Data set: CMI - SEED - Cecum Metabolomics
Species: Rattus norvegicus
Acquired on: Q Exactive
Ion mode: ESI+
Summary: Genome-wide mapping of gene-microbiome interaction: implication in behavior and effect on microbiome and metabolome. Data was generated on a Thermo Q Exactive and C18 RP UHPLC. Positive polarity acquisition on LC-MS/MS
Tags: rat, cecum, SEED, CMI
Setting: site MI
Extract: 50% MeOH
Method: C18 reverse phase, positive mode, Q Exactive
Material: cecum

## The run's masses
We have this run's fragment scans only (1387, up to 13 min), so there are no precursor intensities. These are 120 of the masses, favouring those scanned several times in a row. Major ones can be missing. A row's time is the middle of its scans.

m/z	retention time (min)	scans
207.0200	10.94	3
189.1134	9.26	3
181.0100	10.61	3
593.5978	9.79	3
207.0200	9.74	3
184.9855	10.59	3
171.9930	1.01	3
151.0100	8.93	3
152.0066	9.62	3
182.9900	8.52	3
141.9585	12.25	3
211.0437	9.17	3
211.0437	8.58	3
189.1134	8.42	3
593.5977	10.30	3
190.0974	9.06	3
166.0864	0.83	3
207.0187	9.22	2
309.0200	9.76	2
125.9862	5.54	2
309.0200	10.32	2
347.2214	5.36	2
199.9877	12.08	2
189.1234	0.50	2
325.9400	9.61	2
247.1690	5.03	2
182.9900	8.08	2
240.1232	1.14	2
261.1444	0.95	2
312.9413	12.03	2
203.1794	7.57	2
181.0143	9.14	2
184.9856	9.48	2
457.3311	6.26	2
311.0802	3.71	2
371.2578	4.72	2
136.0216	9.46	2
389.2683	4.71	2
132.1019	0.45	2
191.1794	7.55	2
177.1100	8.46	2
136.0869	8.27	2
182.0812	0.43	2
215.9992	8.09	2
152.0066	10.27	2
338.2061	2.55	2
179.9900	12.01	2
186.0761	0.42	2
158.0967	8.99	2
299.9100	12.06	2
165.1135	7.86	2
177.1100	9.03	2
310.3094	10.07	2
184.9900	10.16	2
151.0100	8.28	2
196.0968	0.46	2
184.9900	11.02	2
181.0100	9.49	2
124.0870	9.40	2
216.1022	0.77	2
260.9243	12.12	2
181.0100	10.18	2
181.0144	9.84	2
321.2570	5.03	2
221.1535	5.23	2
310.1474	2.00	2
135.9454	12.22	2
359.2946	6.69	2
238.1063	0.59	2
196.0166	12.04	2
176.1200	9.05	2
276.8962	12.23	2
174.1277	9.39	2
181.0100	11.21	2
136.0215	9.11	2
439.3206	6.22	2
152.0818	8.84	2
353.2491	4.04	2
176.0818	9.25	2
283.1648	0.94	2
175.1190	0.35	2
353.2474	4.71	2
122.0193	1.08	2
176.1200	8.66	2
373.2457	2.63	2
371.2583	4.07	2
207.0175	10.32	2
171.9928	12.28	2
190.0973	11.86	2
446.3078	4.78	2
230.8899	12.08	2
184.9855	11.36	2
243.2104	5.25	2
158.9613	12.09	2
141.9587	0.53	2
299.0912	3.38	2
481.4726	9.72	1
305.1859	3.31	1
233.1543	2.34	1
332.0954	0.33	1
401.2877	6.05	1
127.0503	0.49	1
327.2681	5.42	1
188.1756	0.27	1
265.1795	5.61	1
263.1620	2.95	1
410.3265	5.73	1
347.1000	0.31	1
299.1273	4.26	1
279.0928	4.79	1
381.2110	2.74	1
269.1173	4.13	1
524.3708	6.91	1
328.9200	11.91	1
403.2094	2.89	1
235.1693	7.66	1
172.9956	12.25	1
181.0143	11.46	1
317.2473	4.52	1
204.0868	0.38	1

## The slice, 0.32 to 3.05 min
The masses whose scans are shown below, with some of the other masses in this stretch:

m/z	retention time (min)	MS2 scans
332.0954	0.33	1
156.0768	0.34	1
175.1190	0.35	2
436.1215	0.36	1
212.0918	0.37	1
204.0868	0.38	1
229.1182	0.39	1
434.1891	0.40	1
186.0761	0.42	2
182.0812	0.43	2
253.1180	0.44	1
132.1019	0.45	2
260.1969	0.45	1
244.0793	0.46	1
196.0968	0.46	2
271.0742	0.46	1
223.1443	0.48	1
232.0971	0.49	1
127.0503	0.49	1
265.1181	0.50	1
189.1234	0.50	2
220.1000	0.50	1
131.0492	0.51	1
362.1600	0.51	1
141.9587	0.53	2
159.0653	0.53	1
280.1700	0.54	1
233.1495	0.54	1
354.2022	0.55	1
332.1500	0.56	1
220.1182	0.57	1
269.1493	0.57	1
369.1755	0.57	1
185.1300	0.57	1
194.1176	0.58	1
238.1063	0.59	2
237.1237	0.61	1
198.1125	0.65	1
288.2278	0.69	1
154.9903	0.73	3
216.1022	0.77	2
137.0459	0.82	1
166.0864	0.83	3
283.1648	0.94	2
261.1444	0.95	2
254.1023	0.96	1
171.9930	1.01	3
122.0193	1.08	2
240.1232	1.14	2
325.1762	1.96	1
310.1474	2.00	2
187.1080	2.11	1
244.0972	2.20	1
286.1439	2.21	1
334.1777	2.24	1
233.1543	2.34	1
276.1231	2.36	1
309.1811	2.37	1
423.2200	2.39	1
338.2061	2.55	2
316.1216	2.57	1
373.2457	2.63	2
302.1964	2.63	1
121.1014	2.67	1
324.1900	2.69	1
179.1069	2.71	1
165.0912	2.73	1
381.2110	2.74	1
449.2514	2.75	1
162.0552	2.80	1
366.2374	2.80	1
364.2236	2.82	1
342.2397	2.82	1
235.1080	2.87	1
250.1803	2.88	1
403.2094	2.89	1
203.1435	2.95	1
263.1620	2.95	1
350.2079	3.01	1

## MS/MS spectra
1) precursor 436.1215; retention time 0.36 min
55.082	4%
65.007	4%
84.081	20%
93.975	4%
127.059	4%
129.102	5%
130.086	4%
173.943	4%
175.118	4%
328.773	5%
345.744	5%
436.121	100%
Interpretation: By mass alone: 130.086 C6H12NO2+, 129.102 C6H13N2O+, 84.081 C5H10N+. Often a marker: 84.081 (lysine or pipecolate immonium); isomers are possible.

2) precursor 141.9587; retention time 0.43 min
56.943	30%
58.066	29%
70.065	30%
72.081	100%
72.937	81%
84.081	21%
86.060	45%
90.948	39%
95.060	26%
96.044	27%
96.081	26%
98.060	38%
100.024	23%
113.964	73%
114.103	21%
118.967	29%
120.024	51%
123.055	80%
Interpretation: Reads as iron adduct ion (FeC3H4NO2+). This scan alone may not settle the call.

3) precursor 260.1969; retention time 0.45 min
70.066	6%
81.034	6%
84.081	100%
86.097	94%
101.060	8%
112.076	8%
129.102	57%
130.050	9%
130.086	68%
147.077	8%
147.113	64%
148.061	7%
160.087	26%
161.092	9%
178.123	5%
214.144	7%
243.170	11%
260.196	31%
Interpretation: C12H26N3O3+; most likely C12H25N3O3 as [M+H]+. No structure assigned.
Annotated peaks: 260.196 = C12H26N3O3+ (precursor) | 243.170 = C12H23N2O3+ (loss of NH3) | 214.144 = C11H20NO3+ (loss of CH6N2) | 178.123 = C11H16NO+ | 147.113 = C6H15N2O2+ | 147.077 = C5H11N2O3+ | 130.086 = C6H12NO2+ | 130.050 = C5H8NO3+ | 129.102 = C6H13N2O+ | 112.076 = C6H10NO+ | 101.060 = C5H9O2+ | 86.097 = C5H12N+ | 84.081 = C5H10N+ | 81.034 = C5H5O+ | 70.066 = C4H8N+
Possible structures for C12H25N3O3 [M+H]+ (probability): isoleucyl-lysine, CCC(C)C(N)C(=O)NC(CCCCN)C(=O)O, p=0.20 | leucyllysine, CC(C)CC(N)C(=O)NC(CCCCN)C(=O)O, p=0.12 | not listed, p=0.68

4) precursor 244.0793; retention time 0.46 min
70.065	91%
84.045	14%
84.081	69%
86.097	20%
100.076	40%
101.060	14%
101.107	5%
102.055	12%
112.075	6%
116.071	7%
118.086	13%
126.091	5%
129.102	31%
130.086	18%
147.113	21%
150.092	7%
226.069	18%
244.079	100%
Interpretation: Best ion formula, uncertain: C8H15NNaO6+. Another ion of the same compound would help confirm this.
Annotated peaks: 244.079 = C8H15NNaO6+ (precursor) | 226.069 = C8H13NNaO5+ (loss of H2O) | 130.086 = C6H12NO2+ | 126.091 = C7H12NO+ | 118.086 = C5H12NO2+ | 116.071 = C5H10NO2+ | 112.075 = C6H10NO+ | 102.055 = C4H8NO2+ | 101.060 = C5H9O2+ | 100.076 = C5H10NO+ | 86.097 = C5H12N+ | 84.081 = C5H10N+ | 84.045 = C4H6NO+ | 70.065 = C4H8N+

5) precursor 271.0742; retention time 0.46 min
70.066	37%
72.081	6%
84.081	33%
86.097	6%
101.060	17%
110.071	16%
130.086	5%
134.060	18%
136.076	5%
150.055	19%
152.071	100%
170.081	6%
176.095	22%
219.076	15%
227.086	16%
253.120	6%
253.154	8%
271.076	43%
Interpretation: Best ion formula, uncertain: C11H15N2O4S+.
Annotated peaks: 271.076 = C11H15N2O4S+ (precursor) | 227.086 = C10H15N2O2S+ (loss of CO2) | 219.076 = C11H11N2O3+ | 176.095 = C10H12N2O+• | 170.081 = C8H12NO3+ | 152.071 = C8H10NO2+ | 150.055 = C8H8NO2+ | 136.076 = C8H10NO+ | 134.060 = C8H8NO+ | 130.086 = C6H12NO2+ | 101.060 = C5H9O2+ | 86.097 = C5H12N+ | 84.081 = C5H10N+ | 72.081 = C4H10N+ | 70.066 = C4H8N+
Possible structures for C11H14N2O4S [M+H]+ (probability): Cc1ncc(CO)c(C2NC(C(=O)O)CS2)c1O, p=0.33 | not listed, p=0.67

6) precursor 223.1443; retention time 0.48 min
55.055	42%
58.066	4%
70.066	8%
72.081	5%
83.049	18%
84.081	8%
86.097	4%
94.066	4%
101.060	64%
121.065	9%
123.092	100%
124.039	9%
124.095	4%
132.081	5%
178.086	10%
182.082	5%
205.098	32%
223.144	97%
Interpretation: Best ion formula, uncertain: C12H19N2O2+.
Annotated peaks: 223.144 = C12H19N2O2+ (precursor) | 178.086 = C10H12NO2+ (loss of C2H7N) | 132.081 = C9H10N+ (loss of C3H9NO2) | 124.039 = C6H6NO2+ (loss of C6H13N) | 123.092 = C7H11N2+ | 121.065 = C8H9O+ | 101.060 = C5H9O2+ | 94.066 = C6H8N+ | 86.097 = C5H12N+ | 84.081 = C5H10N+ | 83.049 = C5H7O+ | 72.081 = C4H10N+ | 70.066 = C4H8N+ | 58.066 = C3H8N+ | 55.055 = C4H7+

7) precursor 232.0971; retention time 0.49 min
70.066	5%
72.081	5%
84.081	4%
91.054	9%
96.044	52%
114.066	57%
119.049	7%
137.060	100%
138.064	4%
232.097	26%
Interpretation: Best ion formula, uncertain: C13H14NO3+.
Annotated peaks: 232.097 = C13H14NO3+ (precursor) | 137.060 = C8H9O2+ (loss of C5H5NO) | 119.049 = C8H7O+ | 96.044 = C5H6NO+ | 91.054 = C7H7+ | 84.081 = C5H10N+ | 70.066 = C4H8N+
Possible structures for C13H14NO3 [M]+ (probability): Oc1ccc[n+](CCc2ccc(O)c(O)c2)c1 (in silico), p=0.18 | not listed, p=0.82

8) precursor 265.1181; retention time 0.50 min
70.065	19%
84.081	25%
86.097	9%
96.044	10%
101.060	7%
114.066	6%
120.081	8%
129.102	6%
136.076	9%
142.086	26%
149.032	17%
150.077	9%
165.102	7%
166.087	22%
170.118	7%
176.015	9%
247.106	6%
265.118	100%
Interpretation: Best ion formula, uncertain: C13H17N2O4+. Another ion of the same compound would help confirm this.
Annotated peaks: 265.118 = C13H17N2O4+ (precursor) | 166.087 = C9H12NO2+ (loss of C4H5NO2) | 165.102 = C9H13N2O+ | 150.077 = C5H12NO4+ | 142.086 = C7H12NO2+ | 136.076 = C8H10NO+ | 129.102 = C6H13N2O+ | 120.081 = C8H10N+ | 101.060 = C5H9O2+ | 96.044 = C5H6NO+ | 86.097 = C5H12N+ | 84.081 = C5H10N+ | 70.065 = C4H8N+

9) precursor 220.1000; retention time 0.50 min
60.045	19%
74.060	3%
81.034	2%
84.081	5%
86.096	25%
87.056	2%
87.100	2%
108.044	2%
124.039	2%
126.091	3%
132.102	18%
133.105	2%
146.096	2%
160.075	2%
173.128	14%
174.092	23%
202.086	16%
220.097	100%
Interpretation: By mass alone: 132.102 C6H14NO2+, 126.091 C7H12NO+, 86.096 C5H12N+, 84.081 C5H10N+, 74.060 C3H8NO+, 60.045 C2H6NO+. Often a marker: 86.096 (leucine or isoleucine immonium), 84.081 (lysine or pipecolate immonium); isomers are possible.

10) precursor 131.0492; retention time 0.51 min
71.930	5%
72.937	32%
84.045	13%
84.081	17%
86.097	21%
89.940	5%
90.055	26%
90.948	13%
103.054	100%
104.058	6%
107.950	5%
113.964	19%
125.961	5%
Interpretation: Losses from the precursor: CO to 103.054. By mass alone: 103.054 C8H7+, 84.081 C5H10N+. Often a marker: 84.081 (lysine or pipecolate immonium); isomers are possible.

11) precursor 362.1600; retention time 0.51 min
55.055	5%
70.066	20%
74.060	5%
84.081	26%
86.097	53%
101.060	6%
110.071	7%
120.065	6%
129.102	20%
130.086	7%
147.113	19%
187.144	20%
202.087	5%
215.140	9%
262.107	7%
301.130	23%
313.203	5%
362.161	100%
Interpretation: By mass alone: 147.113 C6H15N2O2+, 130.086 C6H12NO2+, 129.102 C6H13N2O+, 120.065 C4H10NO3+, 110.071 C5H8N3+, 101.060 C5H9O2+, 86.097 C5H12N+, 84.081 C5H10N+, 74.060 C3H8NO+, 70.066 C4H8N+, 55.055 C4H7+. Often a marker: 86.097 (leucine or isoleucine immonium), 84.081 (lysine or pipecolate immonium), 70.066 (proline immonium); isomers are possible.

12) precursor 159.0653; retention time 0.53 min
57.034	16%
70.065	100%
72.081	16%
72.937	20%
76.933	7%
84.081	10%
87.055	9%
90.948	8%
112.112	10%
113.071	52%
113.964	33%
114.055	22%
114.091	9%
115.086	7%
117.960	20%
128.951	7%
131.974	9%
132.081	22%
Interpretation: By mass alone: 114.055 C5H8NO2+, 113.071 C5H9N2O+, 87.055 C3H7N2O+, 57.034 C3H5O+.

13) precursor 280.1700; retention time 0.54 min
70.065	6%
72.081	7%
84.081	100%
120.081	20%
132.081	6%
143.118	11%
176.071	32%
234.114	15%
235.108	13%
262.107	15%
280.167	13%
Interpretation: By mass alone: 143.118 C7H15N2O+, 132.081 C9H10N+, 120.081 C8H10N+, 84.081 C5H10N+, 72.081 C4H10N+, 70.065 C4H8N+. Often a marker: 120.081 (phenylalanine immonium), 84.081 (lysine or pipecolate immonium); isomers are possible.

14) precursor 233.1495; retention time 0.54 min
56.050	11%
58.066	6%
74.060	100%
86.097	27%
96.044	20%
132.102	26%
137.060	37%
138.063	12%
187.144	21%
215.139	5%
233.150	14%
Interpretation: C10H21N2O4+; most likely C10H20N2O4 as [M+H]+. No structure assigned. Class: Carboxylic acids and derivatives.
Annotated peaks: 233.150 = C10H21N2O4+ (precursor) | 215.139 = C10H19N2O3+ (loss of H2O) | 187.144 = C9H19N2O2+ (loss of CH2O2) | 137.060 = C8H9O2+ | 132.102 = C6H14NO2+ | 96.044 = C5H6NO+ | 86.097 = C5H12N+ | 74.060 = C3H8NO+ | 58.066 = C3H8N+ | 56.050 = C3H6N+

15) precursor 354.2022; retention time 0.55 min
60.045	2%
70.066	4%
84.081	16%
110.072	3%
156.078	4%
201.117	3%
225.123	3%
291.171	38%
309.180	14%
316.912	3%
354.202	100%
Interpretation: Best ion formula, uncertain: C17H28N3O5+.
Annotated peaks: 354.202 = C17H28N3O5+ (precursor) | 309.180 = C16H25N2O4+ (loss of CH3NO) | 291.171 = C16H23N2O3+ (loss of CH5NO2) | 225.123 = C11H17N2O3+ | 156.078 = C6H10N3O2+ | 110.072 = C5H8N3+ | 84.081 = C5H10N+ | 70.066 = C4H8N+ | 60.045 = C2H6NO+

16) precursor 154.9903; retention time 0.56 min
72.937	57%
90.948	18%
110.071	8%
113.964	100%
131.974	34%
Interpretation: Likely inorganic or metal-containing ion.

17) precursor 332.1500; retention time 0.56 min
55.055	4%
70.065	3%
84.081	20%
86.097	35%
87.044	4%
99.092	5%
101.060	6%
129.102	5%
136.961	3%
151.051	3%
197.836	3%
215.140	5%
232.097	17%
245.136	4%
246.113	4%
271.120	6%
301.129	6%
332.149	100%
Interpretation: C18H22NO5+; most likely C18H21NO5 as [M+H]+. No structure assigned. This scan alone may not settle the call.
Annotated peaks: 332.149 = C18H22NO5+ (precursor) | 271.120 = C16H17NO3+• | 246.113 = C14H16NO3+ (loss of C4H6O2) | 232.097 = C13H14NO3+ | 101.060 = C5H9O2+ | 87.044 = C4H7O2+ | 86.097 = C5H12N+ | 84.081 = C5H10N+ | 70.065 = C4H8N+ | 55.055 = C4H7+

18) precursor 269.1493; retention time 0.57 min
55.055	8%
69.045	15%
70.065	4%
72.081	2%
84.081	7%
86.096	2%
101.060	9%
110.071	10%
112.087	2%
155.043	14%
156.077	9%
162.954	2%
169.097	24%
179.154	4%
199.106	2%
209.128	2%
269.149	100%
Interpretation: Best ion formula, uncertain: C13H21N2O4+. Another ion of the same compound would help confirm this.
Annotated peaks: 269.149 = C13H21N2O4+ (precursor) | 209.128 = C11H17N2O2+ (loss of C2H4O2) | 179.154 = C11H19N2+ (loss of C2H2O4) | 169.097 = C8H13N2O2+ | 101.060 = C5H9O2+ | 86.096 = C5H12N+ | 84.081 = C5H10N+ | 72.081 = C4H10N+ | 70.065 = C4H8N+ | 69.045 = C3H5N2+ | 55.055 = C4H7+

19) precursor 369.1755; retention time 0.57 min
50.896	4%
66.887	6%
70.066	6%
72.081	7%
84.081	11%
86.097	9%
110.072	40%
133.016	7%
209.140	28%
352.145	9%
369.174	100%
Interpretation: By mass alone: 110.072 C5H8N3+, 86.097 C5H12N+, 84.081 C5H10N+, 72.081 C4H10N+, 70.066 C4H8N+. Often a marker: 110.072 (histidine immonium), 86.097 (leucine or isoleucine immonium), 84.081 (lysine or pipecolate immonium); isomers are possible.

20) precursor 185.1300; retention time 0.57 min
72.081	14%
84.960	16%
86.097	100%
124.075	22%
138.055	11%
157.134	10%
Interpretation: C9H17N2O2+; most likely C9H16N2O2 as [M+H]+. No structure assigned. Class: Carboxylic acids and derivatives.
Annotated peaks: 157.134 = C8H17N2O+ (loss of CO) | 124.075 = C7H10NO+ (loss of C2H7NO) | 86.097 = C5H12N+ (loss of C4H5NO2) | 72.081 = C4H10N+

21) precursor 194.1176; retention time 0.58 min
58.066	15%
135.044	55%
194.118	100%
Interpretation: [M]+ of C11H16NO2; best candidate, uncertain: (4-carboxyphenyl)methyl-trimethylazanium, C[N+](C)(C)Cc1ccc(C(=O)O)cc1.
Annotated peaks: 194.118 = C11H16NO2+ (precursor) | 135.044 = C8H7O2+ (loss of C3H9N) | 58.066 = C3H8N+
Possible structures for C11H16NO2 [M]+ (probability): (4-carboxyphenyl)methyl-trimethylazanium, C[N+](C)(C)Cc1ccc(C(=O)O)cc1, p=0.57 | (3-carboxyphenyl)methyl-trimethylazanium, C[N+](C)(C)Cc1cccc(C(=O)O)c1, p=0.06 | not listed, p=0.37

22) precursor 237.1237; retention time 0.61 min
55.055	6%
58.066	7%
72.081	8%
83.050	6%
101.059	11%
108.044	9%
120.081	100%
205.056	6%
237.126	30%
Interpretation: Best ion formula, uncertain: C12H17N2O3+.
Annotated peaks: 237.126 = C12H17N2O3+ (precursor) | 120.081 = C8H10N+ | 108.044 = C6H6NO+ | 101.059 = C5H9O2+ | 83.050 = C5H7O+ | 72.081 = C4H10N+ | 58.066 = C3H8N+ | 55.055 = C4H7+

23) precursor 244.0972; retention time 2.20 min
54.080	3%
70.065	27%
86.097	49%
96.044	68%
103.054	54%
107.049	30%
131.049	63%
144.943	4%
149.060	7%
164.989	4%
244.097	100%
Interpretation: Best ion formula, uncertain: C14H14NO3+.
Annotated peaks: 244.097 = C14H14NO3+ (precursor) | 149.060 = C9H9O2+ (loss of C5H5NO) | 131.049 = C9H7O+ | 107.049 = C7H7O+ | 103.054 = C8H7+ | 96.044 = C5H6NO+ | 70.065 = C4H8N+

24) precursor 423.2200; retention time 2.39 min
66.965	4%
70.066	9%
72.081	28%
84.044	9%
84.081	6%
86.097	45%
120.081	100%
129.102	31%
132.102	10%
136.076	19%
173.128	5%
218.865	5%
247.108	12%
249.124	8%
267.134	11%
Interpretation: By mass alone: 136.076 C8H10NO+, 132.102 C6H14NO2+, 129.102 C6H13N2O+, 120.081 C8H10N+, 86.097 C5H12N+, 84.081 C5H10N+, 84.044 C4H6NO+, 72.081 C4H10N+, 70.066 C4H8N+. Often a marker: 136.076 (tyrosine immonium), 120.081 (phenylalanine immonium), 86.097 (leucine or isoleucine immonium); isomers are possible. Formula candidates: C15H31N6O8+ 0.20.

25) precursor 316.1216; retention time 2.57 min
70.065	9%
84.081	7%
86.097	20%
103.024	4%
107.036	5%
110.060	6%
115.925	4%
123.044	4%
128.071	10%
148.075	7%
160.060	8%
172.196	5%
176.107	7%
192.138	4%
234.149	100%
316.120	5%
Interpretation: Formula candidates: C14H22NO5S+ 0.70. The first would be C14H21NO5S as [M+H]+. Assuming C14H22NO5S+: fragments: 234.149 C14H20NO2+, 192.138 C12H18NO+, 176.107 C11H14NO+, 160.060 C6H10NO4+, 148.075 C9H10NO+, 128.071 C6H10NO2+, 123.044 C7H7O2+, 110.060 C6H8NO+, 86.097 C5H12N+, 84.081 C5H10N+, 70.065 C4H8N+.

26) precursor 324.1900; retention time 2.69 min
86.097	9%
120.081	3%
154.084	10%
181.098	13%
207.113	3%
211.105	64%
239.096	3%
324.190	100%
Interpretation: C14H27N3NaO4+; most likely C14H27N3O4 as [M+Na]+. No structure assigned.
Annotated peaks: 324.190 = C14H27N3NaO4+ (precursor) | 211.105 = C8H16N2NaO3+ | 207.113 = C11H15N2O2+ | 181.098 = C9H13N2O2+ | 154.084 = C6H13NNaO2+ | 120.081 = C8H10N+ | 86.097 = C5H12N+

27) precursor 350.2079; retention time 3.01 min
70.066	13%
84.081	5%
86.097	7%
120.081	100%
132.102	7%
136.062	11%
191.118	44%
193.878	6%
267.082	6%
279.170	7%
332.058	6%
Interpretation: C18H28N3O4+; most likely C18H27N3O4 as [M+H]+. No structure assigned.
Annotated peaks: 279.170 = C15H23N2O3+ (loss of C3H5NO) | 191.118 = C11H15N2O+ | 132.102 = C6H14NO2+ | 120.081 = C8H10N+ | 86.097 = C5H12N+ | 84.081 = C5H10N+ | 70.066 = C4H8N+
Possible structures for C18H27N3O4 [M+H]+ (probability): Ala-Phe-Leu, CC(C)CC(NC(=O)C(Cc1ccccc1)NC(=O)C(C)N)C(=O)O, p=0.16 | Ala-Phe-Ile, CCC(C)C(NC(=O)C(Cc1ccccc1)NC(=O)C(C)N)C(=O)O, p=0.12 | not listed, p=0.72

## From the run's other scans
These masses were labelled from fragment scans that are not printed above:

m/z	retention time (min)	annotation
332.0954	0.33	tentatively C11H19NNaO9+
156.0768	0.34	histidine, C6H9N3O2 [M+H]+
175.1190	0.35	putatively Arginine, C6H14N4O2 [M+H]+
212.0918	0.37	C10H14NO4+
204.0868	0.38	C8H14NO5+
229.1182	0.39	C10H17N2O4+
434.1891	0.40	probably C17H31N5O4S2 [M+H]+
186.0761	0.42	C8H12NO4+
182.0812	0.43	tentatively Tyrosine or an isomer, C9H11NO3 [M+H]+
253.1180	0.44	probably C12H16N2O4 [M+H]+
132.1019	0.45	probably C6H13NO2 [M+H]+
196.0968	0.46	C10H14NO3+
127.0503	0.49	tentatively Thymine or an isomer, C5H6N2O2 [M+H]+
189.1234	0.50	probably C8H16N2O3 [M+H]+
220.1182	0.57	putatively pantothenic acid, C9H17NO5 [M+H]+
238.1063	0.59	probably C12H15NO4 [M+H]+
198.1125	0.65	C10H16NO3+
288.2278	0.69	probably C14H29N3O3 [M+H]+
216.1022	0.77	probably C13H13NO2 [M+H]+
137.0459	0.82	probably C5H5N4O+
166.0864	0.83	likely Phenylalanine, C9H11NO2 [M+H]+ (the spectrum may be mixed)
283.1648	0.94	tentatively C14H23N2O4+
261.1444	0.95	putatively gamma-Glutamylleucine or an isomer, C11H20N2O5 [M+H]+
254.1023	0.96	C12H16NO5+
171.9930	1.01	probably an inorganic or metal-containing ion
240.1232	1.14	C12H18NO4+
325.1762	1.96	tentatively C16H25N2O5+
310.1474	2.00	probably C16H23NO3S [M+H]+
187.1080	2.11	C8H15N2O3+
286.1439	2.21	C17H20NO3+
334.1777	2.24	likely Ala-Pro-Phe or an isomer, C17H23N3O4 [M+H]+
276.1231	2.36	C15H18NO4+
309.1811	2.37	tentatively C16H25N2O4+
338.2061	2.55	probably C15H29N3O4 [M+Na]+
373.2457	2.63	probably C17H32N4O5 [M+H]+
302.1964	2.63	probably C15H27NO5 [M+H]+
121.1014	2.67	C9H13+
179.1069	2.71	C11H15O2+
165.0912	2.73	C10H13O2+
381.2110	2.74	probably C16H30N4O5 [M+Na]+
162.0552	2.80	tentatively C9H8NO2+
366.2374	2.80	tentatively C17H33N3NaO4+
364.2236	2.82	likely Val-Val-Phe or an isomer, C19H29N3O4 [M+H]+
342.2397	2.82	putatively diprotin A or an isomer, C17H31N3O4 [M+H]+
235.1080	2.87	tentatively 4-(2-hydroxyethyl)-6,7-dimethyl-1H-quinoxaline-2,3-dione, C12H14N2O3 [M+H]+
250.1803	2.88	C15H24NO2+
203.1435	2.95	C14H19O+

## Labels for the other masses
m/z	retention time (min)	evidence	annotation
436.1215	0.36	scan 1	unknown
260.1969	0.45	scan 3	probably C12H25N3O3 [M+H]+
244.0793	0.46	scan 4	tentatively C8H15NNaO6+
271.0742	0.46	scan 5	tentatively C11H15N2O4S+
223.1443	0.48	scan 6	tentatively C12H19N2O2+
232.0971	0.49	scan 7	tentatively C13H14NO3+
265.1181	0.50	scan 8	tentatively C13H17N2O4+
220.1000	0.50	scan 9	unknown
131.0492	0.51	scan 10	unknown
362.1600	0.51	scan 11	unknown
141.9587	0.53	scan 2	probably an iron adduct ion
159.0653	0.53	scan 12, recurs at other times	unknown (perhaps background, or a peak's tail)
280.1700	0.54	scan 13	unknown
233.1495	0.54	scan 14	probably C10H20N2O4 [M+H]+
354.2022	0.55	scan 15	tentatively C17H28N3O5+
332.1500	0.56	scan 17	probably C18H21NO5 [M+H]+
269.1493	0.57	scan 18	tentatively C13H21N2O4+
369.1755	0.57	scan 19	unknown
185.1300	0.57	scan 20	probably C9H16N2O2 [M+H]+
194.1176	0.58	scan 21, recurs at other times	tentatively (4-carboxyphenyl)methyl-trimethylazanium, C11H16NO2 [M]+, usually a lab contaminant (perhaps background, or a peak's tail)
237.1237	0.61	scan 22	tentatively C12H17N2O3+
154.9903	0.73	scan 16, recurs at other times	probably an inorganic or metal-containing ion (perhaps background, or a peak's tail)
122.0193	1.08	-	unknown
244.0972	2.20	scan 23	tentatively C14H14NO3+
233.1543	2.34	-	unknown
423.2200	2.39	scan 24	unknown
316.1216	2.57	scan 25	unknown
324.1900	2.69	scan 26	probably C14H27N3O4 [M+Na]+
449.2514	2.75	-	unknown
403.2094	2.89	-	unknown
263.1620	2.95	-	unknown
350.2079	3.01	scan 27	probably C18H27N3O4 [M+H]+